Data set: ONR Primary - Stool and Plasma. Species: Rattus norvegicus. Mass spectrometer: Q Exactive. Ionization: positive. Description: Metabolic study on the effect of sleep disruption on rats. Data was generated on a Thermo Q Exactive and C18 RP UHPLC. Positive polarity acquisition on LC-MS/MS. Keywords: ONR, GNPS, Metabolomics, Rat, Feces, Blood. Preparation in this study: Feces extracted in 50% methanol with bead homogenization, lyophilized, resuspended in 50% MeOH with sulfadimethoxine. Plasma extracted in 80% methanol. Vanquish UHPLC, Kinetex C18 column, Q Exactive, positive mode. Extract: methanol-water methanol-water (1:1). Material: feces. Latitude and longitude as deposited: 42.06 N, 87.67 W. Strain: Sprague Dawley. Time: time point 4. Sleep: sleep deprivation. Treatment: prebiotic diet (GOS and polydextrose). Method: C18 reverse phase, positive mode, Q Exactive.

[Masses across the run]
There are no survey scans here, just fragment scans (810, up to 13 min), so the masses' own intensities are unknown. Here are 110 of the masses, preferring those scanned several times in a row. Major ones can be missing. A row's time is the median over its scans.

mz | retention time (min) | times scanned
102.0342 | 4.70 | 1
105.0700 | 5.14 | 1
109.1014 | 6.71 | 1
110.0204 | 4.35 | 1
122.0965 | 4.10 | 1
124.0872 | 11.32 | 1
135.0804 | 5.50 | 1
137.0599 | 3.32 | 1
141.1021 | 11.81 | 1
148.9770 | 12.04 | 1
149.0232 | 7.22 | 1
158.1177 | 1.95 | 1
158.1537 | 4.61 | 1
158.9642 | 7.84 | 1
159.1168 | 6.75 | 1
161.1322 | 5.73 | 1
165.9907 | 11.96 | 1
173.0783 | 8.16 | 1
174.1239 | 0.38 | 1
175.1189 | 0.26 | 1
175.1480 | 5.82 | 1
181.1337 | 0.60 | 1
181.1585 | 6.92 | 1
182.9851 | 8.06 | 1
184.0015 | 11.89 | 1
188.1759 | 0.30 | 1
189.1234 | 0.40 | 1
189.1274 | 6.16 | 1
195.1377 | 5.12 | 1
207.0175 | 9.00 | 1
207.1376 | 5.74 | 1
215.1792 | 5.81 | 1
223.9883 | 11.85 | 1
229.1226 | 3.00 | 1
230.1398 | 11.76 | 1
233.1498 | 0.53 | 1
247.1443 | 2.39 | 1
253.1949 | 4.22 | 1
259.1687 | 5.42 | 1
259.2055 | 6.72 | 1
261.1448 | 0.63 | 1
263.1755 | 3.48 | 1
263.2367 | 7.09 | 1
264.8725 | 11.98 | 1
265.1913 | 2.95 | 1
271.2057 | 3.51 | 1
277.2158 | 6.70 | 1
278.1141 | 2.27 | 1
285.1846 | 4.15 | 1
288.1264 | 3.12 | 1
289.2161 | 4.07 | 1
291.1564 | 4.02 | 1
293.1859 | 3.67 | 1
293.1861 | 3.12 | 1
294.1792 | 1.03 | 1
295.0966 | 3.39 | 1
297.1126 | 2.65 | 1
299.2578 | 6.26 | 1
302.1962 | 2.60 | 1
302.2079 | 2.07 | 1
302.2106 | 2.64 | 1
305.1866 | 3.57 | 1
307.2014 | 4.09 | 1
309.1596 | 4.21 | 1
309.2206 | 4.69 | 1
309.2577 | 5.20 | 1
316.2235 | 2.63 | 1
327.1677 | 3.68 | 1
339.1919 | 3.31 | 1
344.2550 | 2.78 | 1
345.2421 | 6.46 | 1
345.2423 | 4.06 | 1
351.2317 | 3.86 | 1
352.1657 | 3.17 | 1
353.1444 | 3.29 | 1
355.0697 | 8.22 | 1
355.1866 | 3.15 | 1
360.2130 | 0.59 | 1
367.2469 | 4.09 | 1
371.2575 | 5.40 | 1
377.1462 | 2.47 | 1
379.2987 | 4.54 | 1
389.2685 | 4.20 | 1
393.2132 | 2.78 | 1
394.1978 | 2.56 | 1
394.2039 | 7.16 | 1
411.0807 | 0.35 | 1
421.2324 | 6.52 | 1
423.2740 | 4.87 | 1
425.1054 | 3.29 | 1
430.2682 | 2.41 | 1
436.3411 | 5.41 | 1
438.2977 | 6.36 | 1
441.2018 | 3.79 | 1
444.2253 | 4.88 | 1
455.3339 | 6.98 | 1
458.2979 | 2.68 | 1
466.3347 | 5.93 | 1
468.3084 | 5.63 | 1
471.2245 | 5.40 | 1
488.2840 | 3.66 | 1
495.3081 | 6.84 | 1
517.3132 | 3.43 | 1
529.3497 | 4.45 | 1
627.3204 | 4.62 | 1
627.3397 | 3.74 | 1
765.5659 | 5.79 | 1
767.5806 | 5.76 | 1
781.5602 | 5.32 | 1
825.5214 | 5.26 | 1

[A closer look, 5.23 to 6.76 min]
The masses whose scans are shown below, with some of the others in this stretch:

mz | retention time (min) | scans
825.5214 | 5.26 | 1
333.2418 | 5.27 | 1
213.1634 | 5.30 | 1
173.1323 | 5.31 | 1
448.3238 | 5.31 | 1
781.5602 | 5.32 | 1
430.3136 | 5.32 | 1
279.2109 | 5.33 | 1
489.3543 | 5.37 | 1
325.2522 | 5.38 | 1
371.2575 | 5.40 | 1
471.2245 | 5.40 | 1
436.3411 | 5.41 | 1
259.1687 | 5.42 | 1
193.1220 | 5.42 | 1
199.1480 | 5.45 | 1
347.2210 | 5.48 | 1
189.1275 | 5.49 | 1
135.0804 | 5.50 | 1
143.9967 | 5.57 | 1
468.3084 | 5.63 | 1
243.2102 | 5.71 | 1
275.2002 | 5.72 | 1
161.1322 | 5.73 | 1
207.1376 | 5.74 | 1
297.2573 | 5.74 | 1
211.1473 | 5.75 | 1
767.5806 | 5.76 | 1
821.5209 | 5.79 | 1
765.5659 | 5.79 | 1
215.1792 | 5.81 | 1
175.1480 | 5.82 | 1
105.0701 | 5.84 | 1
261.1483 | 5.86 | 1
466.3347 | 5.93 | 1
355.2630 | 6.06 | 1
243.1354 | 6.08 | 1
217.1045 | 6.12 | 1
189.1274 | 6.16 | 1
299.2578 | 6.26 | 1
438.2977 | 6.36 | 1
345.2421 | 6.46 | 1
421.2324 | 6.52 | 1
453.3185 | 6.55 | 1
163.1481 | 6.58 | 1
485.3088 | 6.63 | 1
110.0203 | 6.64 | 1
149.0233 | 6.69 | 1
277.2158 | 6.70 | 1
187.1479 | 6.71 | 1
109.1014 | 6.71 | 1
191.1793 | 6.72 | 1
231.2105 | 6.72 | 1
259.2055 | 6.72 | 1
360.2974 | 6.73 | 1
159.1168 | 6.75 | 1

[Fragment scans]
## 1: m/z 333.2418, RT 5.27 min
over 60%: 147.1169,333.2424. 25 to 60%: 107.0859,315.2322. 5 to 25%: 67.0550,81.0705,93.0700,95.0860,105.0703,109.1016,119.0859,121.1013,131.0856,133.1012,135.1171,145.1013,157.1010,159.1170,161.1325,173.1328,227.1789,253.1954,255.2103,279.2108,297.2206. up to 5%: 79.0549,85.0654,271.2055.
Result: Ion C21H33O3+, likely [M+H]+ of C21H32O3; structure open. Estimated probability 0.85. Likely class: Steroids and steroid derivatives.
Peaks: 67.0550 C5H7+; 79.0549 C6H7+; 81.0705 C6H9+; 85.0654 C5H9O+; 93.0700 C7H9+; 95.0860 C7H11+; 105.0703 C8H9+; 107.0859 C8H11+; 109.1016 C8H13+; 119.0859 C9H11+; 121.1013 C9H13+; 131.0856 C10H11+; 133.1012 C10H13+; 135.1171 C10H15+ (loss of C11H18O3); 145.1013 C11H13+ (loss of C10H20O3); 147.1169 C11H15+ (loss of C10H18O3); 157.1010 C12H13+ (loss of C9H20O3); 159.1170 C12H15+ (loss of C9H18O3); 161.1325 C12H17+ (loss of C9H16O3); 173.1328 C13H17+ (loss of C8H16O3); 227.1789 C17H23+ (loss of C4H10O3); 253.1954 C19H25+; 255.2103 C19H27+ (loss of C2H6O3); 271.2055 C19H27O+ (loss of C2H6O2); 279.2108 C21H27+ (loss of 3 H2O); 297.2206 C21H29O+ (loss of 2 H2O); 315.2322 C21H31O2+ (loss of H2O); 333.2424 precursor

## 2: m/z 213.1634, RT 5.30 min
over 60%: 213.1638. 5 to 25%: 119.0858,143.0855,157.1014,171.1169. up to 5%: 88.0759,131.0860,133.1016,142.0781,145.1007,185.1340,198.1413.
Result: Composition C16H21+; not identified further. Estimated probability 1.00.
Peaks: 119.0858 C9H11+ (loss of C7H10); 131.0860 C10H11+ (loss of C6H10); 133.1016 C10H13+ (loss of C6H8); 142.0781 C11H10+•; 143.0855 C11H11+ (loss of C5H10); 145.1007 C11H13+ (loss of C5H8); 157.1014 C12H13+ (loss of C4H8); 171.1169 C13H15+ (loss of C3H6); 198.1413 C15H18+•; 213.1638 precursor

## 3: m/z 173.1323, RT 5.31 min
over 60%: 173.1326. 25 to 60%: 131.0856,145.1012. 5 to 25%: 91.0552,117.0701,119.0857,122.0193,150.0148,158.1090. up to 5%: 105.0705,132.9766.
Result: Composition C13H17+; not identified further. Estimated probability 1.00.
Peaks: 91.0552 C7H7+ (loss of C6H10); 105.0705 C8H9+ (loss of C5H8); 117.0701 C9H9+ (loss of C4H8); 119.0857 C9H11+ (loss of C4H6); 131.0856 C10H11+ (loss of C3H6); 145.1012 C11H13+ (loss of C2H4); 158.1090 C12H14+•; 173.1326 precursor

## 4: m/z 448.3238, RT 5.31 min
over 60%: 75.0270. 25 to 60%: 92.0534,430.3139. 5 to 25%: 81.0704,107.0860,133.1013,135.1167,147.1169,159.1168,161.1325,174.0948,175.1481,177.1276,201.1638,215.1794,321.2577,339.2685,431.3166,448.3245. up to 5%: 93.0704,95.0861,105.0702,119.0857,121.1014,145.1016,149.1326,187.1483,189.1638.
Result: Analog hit: Met-HDCA | CSCCC(NC(=O)CCC(C)C1CCC2C3CC(O)C4CC(O)CCC4(C)C3CCC12C)C(=O)O | [M+H-H2O]+ | delta -58.0055 | -C2H2O2. That gives C27H46NO2S+. The formula is firmer than the structure.
Peaks: 75.0270 C3H7S+; 81.0704 C6H9+; 92.0534 C3H10NS+; 93.0704 C7H9+; 95.0861 C7H11+; 105.0702 C8H9+; 107.0860 C8H11+; 119.0857 C9H11+; 121.1014 C9H13+; 133.1013 C10H13+; 135.1167 C10H15+; 145.1016 C11H13+; 147.1169 C11H15+; 149.1326 C11H17+; 159.1168 C12H15+; 161.1325 C12H17+; 174.0948 C8H16NOS+; 175.1481 C13H19+; 177.1276 C12H17O+; 187.1483 C14H19+; 189.1638 C14H21+; 201.1638 C15H21+; 215.1794 C16H23+; 321.2577 C24H33+; 339.2685 C24H35O+; 430.3139 C27H44NOS+ (loss of H2O); 448.3245 precursor

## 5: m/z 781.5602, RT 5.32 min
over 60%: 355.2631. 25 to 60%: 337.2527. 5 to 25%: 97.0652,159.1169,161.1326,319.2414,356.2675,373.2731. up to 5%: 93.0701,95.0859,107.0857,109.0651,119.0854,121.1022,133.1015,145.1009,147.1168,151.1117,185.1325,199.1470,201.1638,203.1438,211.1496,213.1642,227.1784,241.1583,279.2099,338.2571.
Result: Composition C48H77O8+; not identified further. Estimated probability 1.00. Likely class: Steroids and steroid derivatives.
Peaks: 97.0652 C6H9O+; 109.0651 C7H9O+; 133.1015 C10H13+; 145.1009 C11H13+; 151.1117 C10H15O+; 159.1169 C12H15+; 161.1326 C12H17+; 185.1325 C14H17+; 319.2414 C24H31+; 337.2527 C24H33O+; 355.2631 C24H35O2+; 373.2731 C24H37O3+

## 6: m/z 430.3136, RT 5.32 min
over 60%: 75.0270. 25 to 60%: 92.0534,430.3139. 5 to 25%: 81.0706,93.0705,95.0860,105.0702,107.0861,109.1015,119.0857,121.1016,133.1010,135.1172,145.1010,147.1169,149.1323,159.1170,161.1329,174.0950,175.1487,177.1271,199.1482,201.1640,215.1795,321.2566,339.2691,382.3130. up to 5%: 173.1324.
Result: Best ion formula, uncertain: C27H44NOS+. Estimated probability 0.81.
Peaks: 75.0270 C3H7S+; 81.0706 C6H9+; 92.0534 C3H10NS+; 93.0705 C7H9+; 95.0860 C7H11+; 105.0702 C8H9+; 107.0861 C8H11+; 109.1015 C8H13+; 119.0857 C9H11+; 121.1016 C9H13+; 133.1010 C10H13+; 135.1172 C10H15+; 145.1010 C11H13+; 147.1169 C11H15+; 149.1323 C11H17+; 159.1170 C12H15+; 161.1329 C12H17+; 173.1324 C13H17+; 174.0950 C8H16NOS+; 175.1487 C13H19+; 177.1271 C12H17O+; 199.1482 C15H19+; 201.1640 C15H21+; 215.1795 C16H23+; 339.2691 C24H35O+ (loss of C3H9NS); 430.3139 precursor

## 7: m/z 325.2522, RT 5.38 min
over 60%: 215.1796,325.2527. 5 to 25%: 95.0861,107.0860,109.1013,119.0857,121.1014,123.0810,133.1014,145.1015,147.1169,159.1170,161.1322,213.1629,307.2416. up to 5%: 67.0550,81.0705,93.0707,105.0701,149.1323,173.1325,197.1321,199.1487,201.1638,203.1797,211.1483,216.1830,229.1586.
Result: Composition C23H33O+; not identified further. Estimated probability 0.99.
Peaks: 81.0705 C6H9+; 93.0707 C7H9+; 95.0861 C7H11+; 105.0701 C8H9+; 107.0860 C8H11+; 109.1013 C8H13+; 119.0857 C9H11+; 121.1014 C9H13+; 123.0810 C8H11O+; 133.1014 C10H13+ (loss of C13H20O); 145.1015 C11H13+ (loss of C12H20O); 147.1169 C11H15+ (loss of C12H18O); 149.1323 C11H17+ (loss of C12H16O); 159.1170 C12H15+ (loss of C11H18O); 161.1322 C12H17+ (loss of C11H16O); 173.1325 C13H17+ (loss of C10H16O); 197.1321 C15H17+ (loss of C8H16O); 199.1487 C15H19+ (loss of C8H14O); 201.1638 C15H21+ (loss of C8H12O); 203.1797 C15H23+ (loss of C8H10O); 211.1483 C16H19+ (loss of C7H14O); 215.1796 C16H23+ (loss of C7H10O); 229.1586 C16H21O+ (loss of C7H12); 307.2416 C23H31+ (loss of H2O); 325.2527 precursor

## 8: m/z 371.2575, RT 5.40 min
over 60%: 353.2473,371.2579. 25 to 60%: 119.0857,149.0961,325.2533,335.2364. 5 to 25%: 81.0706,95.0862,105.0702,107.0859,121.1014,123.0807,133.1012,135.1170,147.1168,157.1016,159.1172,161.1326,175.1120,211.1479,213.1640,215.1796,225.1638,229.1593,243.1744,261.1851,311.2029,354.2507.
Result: Composition C24H35O3+; not identified further. Estimated probability 1.00. Likely class: Steroids and steroid derivatives.
Peaks: 81.0706 C6H9+; 95.0862 C7H11+; 105.0702 C8H9+; 107.0859 C8H11+; 119.0857 C9H11+; 121.1014 C9H13+; 123.0807 C8H11O+; 133.1012 C10H13+; 135.1170 C10H15+; 147.1168 C11H15+; 149.0961 C10H13O+; 157.1016 C12H13+; 159.1172 C12H15+; 161.1326 C12H17+; 175.1120 C12H15O+ (loss of C12H20O2); 211.1479 C16H19+ (loss of C8H16O3); 213.1640 C16H21+ (loss of C8H14O3); 215.1796 C16H23+ (loss of C8H12O3); 225.1638 C17H21+ (loss of C7H14O3); 229.1593 C16H21O+ (loss of C8H14O2); 243.1744 C17H23O+ (loss of C7H12O2); 261.1851 C17H25O2+ (loss of C7H10O); 311.2029 C21H27O2+ (loss of C3H8O); 325.2533 C23H33O+ (loss of CH2O2); 335.2364 C24H31O+ (loss of 2 H2O); 353.2473 C24H33O2+ (loss of H2O); 371.2579 precursor

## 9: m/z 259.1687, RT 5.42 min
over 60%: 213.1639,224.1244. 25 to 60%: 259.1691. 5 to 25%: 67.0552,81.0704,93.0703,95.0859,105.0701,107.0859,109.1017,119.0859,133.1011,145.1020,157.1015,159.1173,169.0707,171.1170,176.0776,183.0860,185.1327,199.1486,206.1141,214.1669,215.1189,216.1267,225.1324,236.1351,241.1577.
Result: Composition C17H23O2+; not identified further. Estimated probability 1.00.
Peaks: 67.0552 C5H7+ (loss of C12H16O2); 81.0704 C6H9+ (loss of C11H14O2); 93.0703 C7H9+ (loss of C10H14O2); 95.0859 C7H11+ (loss of C10H12O2); 105.0701 C8H9+ (loss of C9H14O2); 107.0859 C8H11+ (loss of C9H12O2); 109.1017 C8H13+ (loss of C9H10O2); 119.0859 C9H11+ (loss of C8H12O2); 133.1011 C10H13+ (loss of C7H10O2); 145.1020 C11H13+ (loss of C6H10O2); 157.1015 C12H13+ (loss of C5H10O2); 159.1173 C12H15+ (loss of C5H8O2); 171.1170 C13H15+ (loss of C4H8O2); 185.1327 C14H17+ (loss of C3H6O2); 199.1486 C15H19+ (loss of C2H4O2); 213.1639 C16H21+ (loss of CH2O2); 259.1691 precursor

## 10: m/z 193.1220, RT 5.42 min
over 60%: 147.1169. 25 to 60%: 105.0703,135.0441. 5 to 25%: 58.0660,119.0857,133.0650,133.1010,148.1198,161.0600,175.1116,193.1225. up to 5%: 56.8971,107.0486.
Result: Composition C12H17O2+; not identified further. Estimated probability 1.00.
Peaks: 105.0703 C8H9+ (loss of C4H8O2); 107.0486 C7H7O+ (loss of C5H10O); 119.0857 C9H11+ (loss of C3H6O2); 133.0650 C9H9O+ (loss of C3H8O); 133.1010 C10H13+ (loss of C2H4O2); 135.0441 C8H7O2+ (loss of C4H10); 147.1169 C11H15+ (loss of CH2O2); 175.1116 C12H15O+ (loss of H2O); 193.1225 precursor

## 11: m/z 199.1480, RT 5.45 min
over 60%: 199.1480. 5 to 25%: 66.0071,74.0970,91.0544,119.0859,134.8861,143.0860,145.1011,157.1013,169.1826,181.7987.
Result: Composition C15H19+; not identified further. Estimated probability 0.99.
Peaks: 91.0544 C7H7+ (loss of C8H12); 119.0859 C9H11+ (loss of C6H8); 143.0860 C11H11+ (loss of C4H8); 145.1011 C11H13+ (loss of C4H6); 157.1013 C12H13+ (loss of C3H6); 199.1480 precursor

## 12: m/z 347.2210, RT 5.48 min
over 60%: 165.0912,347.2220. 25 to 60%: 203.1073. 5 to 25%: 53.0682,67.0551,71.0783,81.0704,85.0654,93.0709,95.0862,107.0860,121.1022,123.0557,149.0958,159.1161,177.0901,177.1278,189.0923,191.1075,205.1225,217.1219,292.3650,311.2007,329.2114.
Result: Ion C21H31O4+, likely [M+H]+ of C21H30O4; structure open. Estimated probability 0.93.
Peaks: 67.0551 C5H7+; 81.0704 C6H9+; 85.0654 C5H9O+; 93.0709 C7H9+; 95.0862 C7H11+; 107.0860 C8H11+; 121.1022 C9H13+; 149.0958 C10H13O+ (loss of C11H18O3); 165.0912 C10H13O2+ (loss of C11H18O2); 177.1278 C12H17O+ (loss of C9H14O3); 189.0923 C12H13O2+ (loss of C9H18O2); 191.1075 C12H15O2+ (loss of C9H16O2); 203.1073 C13H15O2+ (loss of C8H16O2); 205.1225 C13H17O2+ (loss of C8H14O2); 217.1219 C14H17O2+ (loss of C7H14O2); 311.2007 C21H27O2+ (loss of 2 H2O); 329.2114 C21H29O3+ (loss of H2O); 347.2220 precursor
Ranked candidates for C21H30O4 [M+H]+: Cc1c(C)c2c(c(C)c1O)C=CC(C)(CCCC(C)CCC(=O)O)O2 (in silico) (0.13); none of these (0.87)

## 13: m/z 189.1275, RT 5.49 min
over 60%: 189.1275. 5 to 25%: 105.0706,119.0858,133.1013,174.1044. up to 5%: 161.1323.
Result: Composition C13H17O+; not identified further. Estimated probability 1.00.
Peaks: 105.0706 C8H9+ (loss of C5H8O); 119.0858 C9H11+ (loss of C4H6O); 133.1013 C10H13+ (loss of C3H4O); 161.1323 C12H17+ (loss of CO); 174.1044 C12H14O+•; 189.1275 precursor

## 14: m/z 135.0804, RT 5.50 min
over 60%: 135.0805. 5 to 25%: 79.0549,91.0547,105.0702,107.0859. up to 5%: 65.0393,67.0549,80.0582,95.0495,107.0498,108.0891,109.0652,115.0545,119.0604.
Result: Composition C9H11O+; not identified further. Estimated probability 1.00.
Peaks: 65.0393 C5H5+ (loss of C4H6O); 67.0549 C5H7+ (loss of C4H4O); 79.0549 C6H7+ (loss of C3H4O); 91.0547 C7H7+ (loss of C2H4O); 105.0702 C8H9+ (loss of CH2O); 107.0498 C7H7O+ (loss of C2H4); 107.0859 C8H11+ (loss of CO); 109.0652 C7H9O+ (loss of C2H2); 135.0805 precursor

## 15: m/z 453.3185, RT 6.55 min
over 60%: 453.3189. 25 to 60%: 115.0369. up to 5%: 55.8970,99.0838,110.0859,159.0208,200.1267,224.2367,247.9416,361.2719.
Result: Ion C24H46NaO6+, likely [M+Na]+ of C24H46O6; structure open. Estimated probability 0.70.
Peaks: 115.0369 C3H8NaO3+; 361.2719 C21H38NaO3+ (loss of C3H8O3); 453.3189 precursor
Ranked candidates for C24H46O6 [M+Na]+: Sorbitan stearate, CCCCCCCCCCCCCCCCCC(=O)OCC(O)C1OCC(O)C1O (0.49); none of these (0.51)

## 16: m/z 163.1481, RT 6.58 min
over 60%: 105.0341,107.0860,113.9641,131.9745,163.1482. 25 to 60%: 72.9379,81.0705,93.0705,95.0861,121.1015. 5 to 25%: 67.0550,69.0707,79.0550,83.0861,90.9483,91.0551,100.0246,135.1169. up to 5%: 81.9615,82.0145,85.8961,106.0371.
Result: Best ion formula, uncertain: C12H19+.

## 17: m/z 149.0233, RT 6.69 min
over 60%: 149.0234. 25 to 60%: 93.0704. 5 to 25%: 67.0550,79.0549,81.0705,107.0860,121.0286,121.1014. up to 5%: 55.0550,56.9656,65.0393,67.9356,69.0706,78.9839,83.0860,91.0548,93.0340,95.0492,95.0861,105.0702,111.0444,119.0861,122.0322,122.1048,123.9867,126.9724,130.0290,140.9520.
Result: Composition C8H5O3+; not identified further.

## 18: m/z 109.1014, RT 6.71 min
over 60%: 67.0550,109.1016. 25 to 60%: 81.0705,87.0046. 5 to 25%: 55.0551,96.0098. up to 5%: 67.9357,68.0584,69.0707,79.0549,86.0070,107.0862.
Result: Composition C8H13+; not identified further. Estimated probability 1.00.
Peaks: 55.0551 C4H7+ (loss of C4H6); 67.0550 C5H7+ (loss of C3H6); 79.0549 C6H7+ (loss of C2H6); 81.0705 C6H9+ (loss of C2H4); 109.1016 precursor

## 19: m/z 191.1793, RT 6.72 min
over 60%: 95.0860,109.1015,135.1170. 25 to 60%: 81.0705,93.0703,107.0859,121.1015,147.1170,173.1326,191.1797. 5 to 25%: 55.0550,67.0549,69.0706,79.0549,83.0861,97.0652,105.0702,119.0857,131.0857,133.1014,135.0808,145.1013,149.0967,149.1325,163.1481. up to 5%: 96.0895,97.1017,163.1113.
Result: Composition C14H23+; not identified further. Estimated probability 1.00.
Peaks: 55.0550 C4H7+ (loss of C10H16); 67.0549 C5H7+ (loss of C9H16); 69.0706 C5H9+ (loss of C9H14); 79.0549 C6H7+ (loss of C8H16); 81.0705 C6H9+ (loss of C8H14); 83.0861 C6H11+ (loss of C8H12); 93.0703 C7H9+ (loss of C7H14); 95.0860 C7H11+ (loss of C7H12); 105.0702 C8H9+ (loss of C6H14); 107.0859 C8H11+ (loss of C6H12); 109.1015 C8H13+ (loss of C6H10); 119.0857 C9H11+ (loss of C5H12); 121.1015 C9H13+ (loss of C5H10); 133.1014 C10H13+ (loss of C4H10); 135.1170 C10H15+ (loss of C4H8); 147.1170 C11H15+ (loss of C3H8); 149.1325 C11H17+ (loss of C3H6); 163.1481 C12H19+ (loss of C2H4); 191.1797 precursor

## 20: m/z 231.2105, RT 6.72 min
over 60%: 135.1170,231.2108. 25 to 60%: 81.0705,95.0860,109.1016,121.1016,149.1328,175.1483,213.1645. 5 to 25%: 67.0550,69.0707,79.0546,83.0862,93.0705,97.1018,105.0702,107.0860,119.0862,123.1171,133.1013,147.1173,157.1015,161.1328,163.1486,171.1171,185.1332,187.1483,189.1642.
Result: Composition C17H27+; not identified further. Estimated probability 1.00.
Peaks: 67.0550 C5H7+ (loss of C12H20); 69.0707 C5H9+ (loss of C12H18); 79.0546 C6H7+ (loss of C11H20); 81.0705 C6H9+ (loss of C11H18); 83.0862 C6H11+ (loss of C11H16); 93.0705 C7H9+ (loss of C10H18); 95.0860 C7H11+ (loss of C10H16); 97.1018 C7H13+ (loss of C10H14); 105.0702 C8H9+ (loss of C9H18); 107.0860 C8H11+ (loss of C9H16); 109.1016 C8H13+ (loss of C9H14); 119.0862 C9H11+ (loss of C8H16); 121.1016 C9H13+ (loss of C8H14); 123.1171 C9H15+ (loss of C8H12); 133.1013 C10H13+ (loss of C7H14); 135.1170 C10H15+ (loss of C7H12); 147.1173 C11H15+ (loss of C6H12); 149.1328 C11H17+ (loss of C6H10); 161.1328 C12H17+ (loss of C5H10); 163.1486 C12H19+ (loss of C5H8); 175.1483 C13H19+ (loss of C4H8); 187.1483 C14H19+ (loss of C3H8); 189.1642 C14H21+ (loss of C3H6); 231.2108 precursor
Ranked candidates for C17H28O [M+H-H2O]+: OC1(C2CCC3CCCCC3C2)C2CCCCC21 (0.11); 8-(cyclohepten-1-yl)spiro[4.5]decan-8-ol, OC1(C2=CCCCCC2)CCC2(CCCC2)CC1 (0.05); di(cycloocten-1-yl)methanol, OC(C1=CCCCCCC1)C1=CCCCCCC1 (0.04); none of these (0.80)

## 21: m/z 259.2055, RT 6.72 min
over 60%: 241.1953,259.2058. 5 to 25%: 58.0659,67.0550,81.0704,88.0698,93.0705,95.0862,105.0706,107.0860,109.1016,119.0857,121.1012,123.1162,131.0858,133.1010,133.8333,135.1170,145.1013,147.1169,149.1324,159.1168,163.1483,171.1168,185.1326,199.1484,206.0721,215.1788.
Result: Composition C18H27O+; not identified further. Estimated probability 1.00.
Peaks: 67.0550 C5H7+ (loss of C13H20O); 81.0704 C6H9+ (loss of C12H18O); 93.0705 C7H9+ (loss of C11H18O); 95.0862 C7H11+ (loss of C11H16O); 105.0706 C8H9+ (loss of C10H18O); 107.0860 C8H11+ (loss of C10H16O); 109.1016 C8H13+ (loss of C10H14O); 119.0857 C9H11+ (loss of C9H16O); 121.1012 C9H13+ (loss of C9H14O); 123.1162 C9H15+ (loss of C9H12O); 131.0858 C10H11+ (loss of C8H16O); 133.1010 C10H13+ (loss of C8H14O); 135.1170 C10H15+ (loss of C8H12O); 145.1013 C11H13+ (loss of C7H14O); 147.1169 C11H15+ (loss of C7H12O); 149.1324 C11H17+ (loss of C7H10O); 159.1168 C12H15+ (loss of C6H12O); 163.1483 C12H19+ (loss of C6H8O); 171.1168 C13H15+ (loss of C5H12O); 185.1326 C14H17+ (loss of C4H10O); 199.1484 C15H19+ (loss of C3H8O); 241.1953 C18H25+ (loss of H2O); 259.2058 precursor

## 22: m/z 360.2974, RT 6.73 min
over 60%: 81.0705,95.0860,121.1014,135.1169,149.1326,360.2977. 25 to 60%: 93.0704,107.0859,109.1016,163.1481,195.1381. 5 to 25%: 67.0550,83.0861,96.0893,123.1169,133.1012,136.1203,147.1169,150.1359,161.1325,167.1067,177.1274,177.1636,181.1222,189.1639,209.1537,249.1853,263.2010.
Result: By mass alone: 163.1481 C12H19+, 149.1326 C11H17+, 147.1169 C11H15+, 135.1169 C10H15+, 133.1012 C10H13+, 123.1169 C9H15+, 121.1014 C9H13+, 109.1016 C8H13+, 107.0859 C8H11+, 95.0860 C7H11+, 93.0704 C7H9+, 83.0861 C6H11+, 81.0705 C6H9+, 67.0550 C5H7+.

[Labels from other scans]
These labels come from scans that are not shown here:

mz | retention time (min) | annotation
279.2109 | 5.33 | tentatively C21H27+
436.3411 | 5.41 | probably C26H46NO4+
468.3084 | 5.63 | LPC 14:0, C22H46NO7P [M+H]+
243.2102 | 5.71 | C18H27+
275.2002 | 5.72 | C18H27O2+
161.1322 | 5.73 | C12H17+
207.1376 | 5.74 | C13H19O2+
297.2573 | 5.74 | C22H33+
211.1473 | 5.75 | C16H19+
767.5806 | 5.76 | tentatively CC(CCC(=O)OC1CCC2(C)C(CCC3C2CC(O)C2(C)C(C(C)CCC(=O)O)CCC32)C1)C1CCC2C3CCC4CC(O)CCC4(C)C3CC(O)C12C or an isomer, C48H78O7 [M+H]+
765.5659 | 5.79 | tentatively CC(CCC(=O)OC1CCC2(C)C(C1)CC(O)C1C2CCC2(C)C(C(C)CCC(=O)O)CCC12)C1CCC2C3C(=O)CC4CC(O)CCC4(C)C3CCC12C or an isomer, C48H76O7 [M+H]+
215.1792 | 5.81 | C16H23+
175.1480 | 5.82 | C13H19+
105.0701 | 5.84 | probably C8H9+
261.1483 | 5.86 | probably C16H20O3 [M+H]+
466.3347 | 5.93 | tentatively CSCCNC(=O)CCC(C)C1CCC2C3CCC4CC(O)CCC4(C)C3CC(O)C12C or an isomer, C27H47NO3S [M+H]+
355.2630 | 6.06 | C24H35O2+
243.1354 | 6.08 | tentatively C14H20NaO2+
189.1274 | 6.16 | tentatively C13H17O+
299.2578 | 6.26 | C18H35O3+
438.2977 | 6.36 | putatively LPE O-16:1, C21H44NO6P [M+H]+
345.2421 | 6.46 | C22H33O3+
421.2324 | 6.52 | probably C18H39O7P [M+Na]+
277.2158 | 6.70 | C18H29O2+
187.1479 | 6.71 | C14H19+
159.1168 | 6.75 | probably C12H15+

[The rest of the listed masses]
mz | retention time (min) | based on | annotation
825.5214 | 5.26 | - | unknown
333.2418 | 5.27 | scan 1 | probably C21H32O3 [M+H]+
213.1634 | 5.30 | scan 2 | C16H21+
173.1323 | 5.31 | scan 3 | C13H17+
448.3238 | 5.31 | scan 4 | C27H46NO2S+
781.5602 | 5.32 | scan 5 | C48H77O8+
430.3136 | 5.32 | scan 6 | tentatively C27H44NOS+
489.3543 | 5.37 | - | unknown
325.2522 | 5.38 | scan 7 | C23H33O+
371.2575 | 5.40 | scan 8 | C24H35O3+
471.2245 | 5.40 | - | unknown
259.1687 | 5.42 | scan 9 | C17H23O2+
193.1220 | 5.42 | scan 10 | C12H17O2+
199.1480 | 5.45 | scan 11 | C15H19+
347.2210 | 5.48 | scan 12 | probably C21H30O4 [M+H]+
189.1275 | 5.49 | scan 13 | C13H17O+
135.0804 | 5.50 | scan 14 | C9H11O+
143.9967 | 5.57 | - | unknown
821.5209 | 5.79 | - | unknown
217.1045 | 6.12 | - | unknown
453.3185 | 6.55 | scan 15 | probably C24H46O6 [M+Na]+
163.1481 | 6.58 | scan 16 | tentatively C12H19+
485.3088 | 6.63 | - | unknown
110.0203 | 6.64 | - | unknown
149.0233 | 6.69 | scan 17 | probably C8H5O3+
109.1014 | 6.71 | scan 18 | C8H13+
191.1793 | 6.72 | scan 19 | C14H23+
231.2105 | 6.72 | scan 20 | C17H27+
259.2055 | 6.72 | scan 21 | C18H27O+
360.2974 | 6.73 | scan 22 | unknown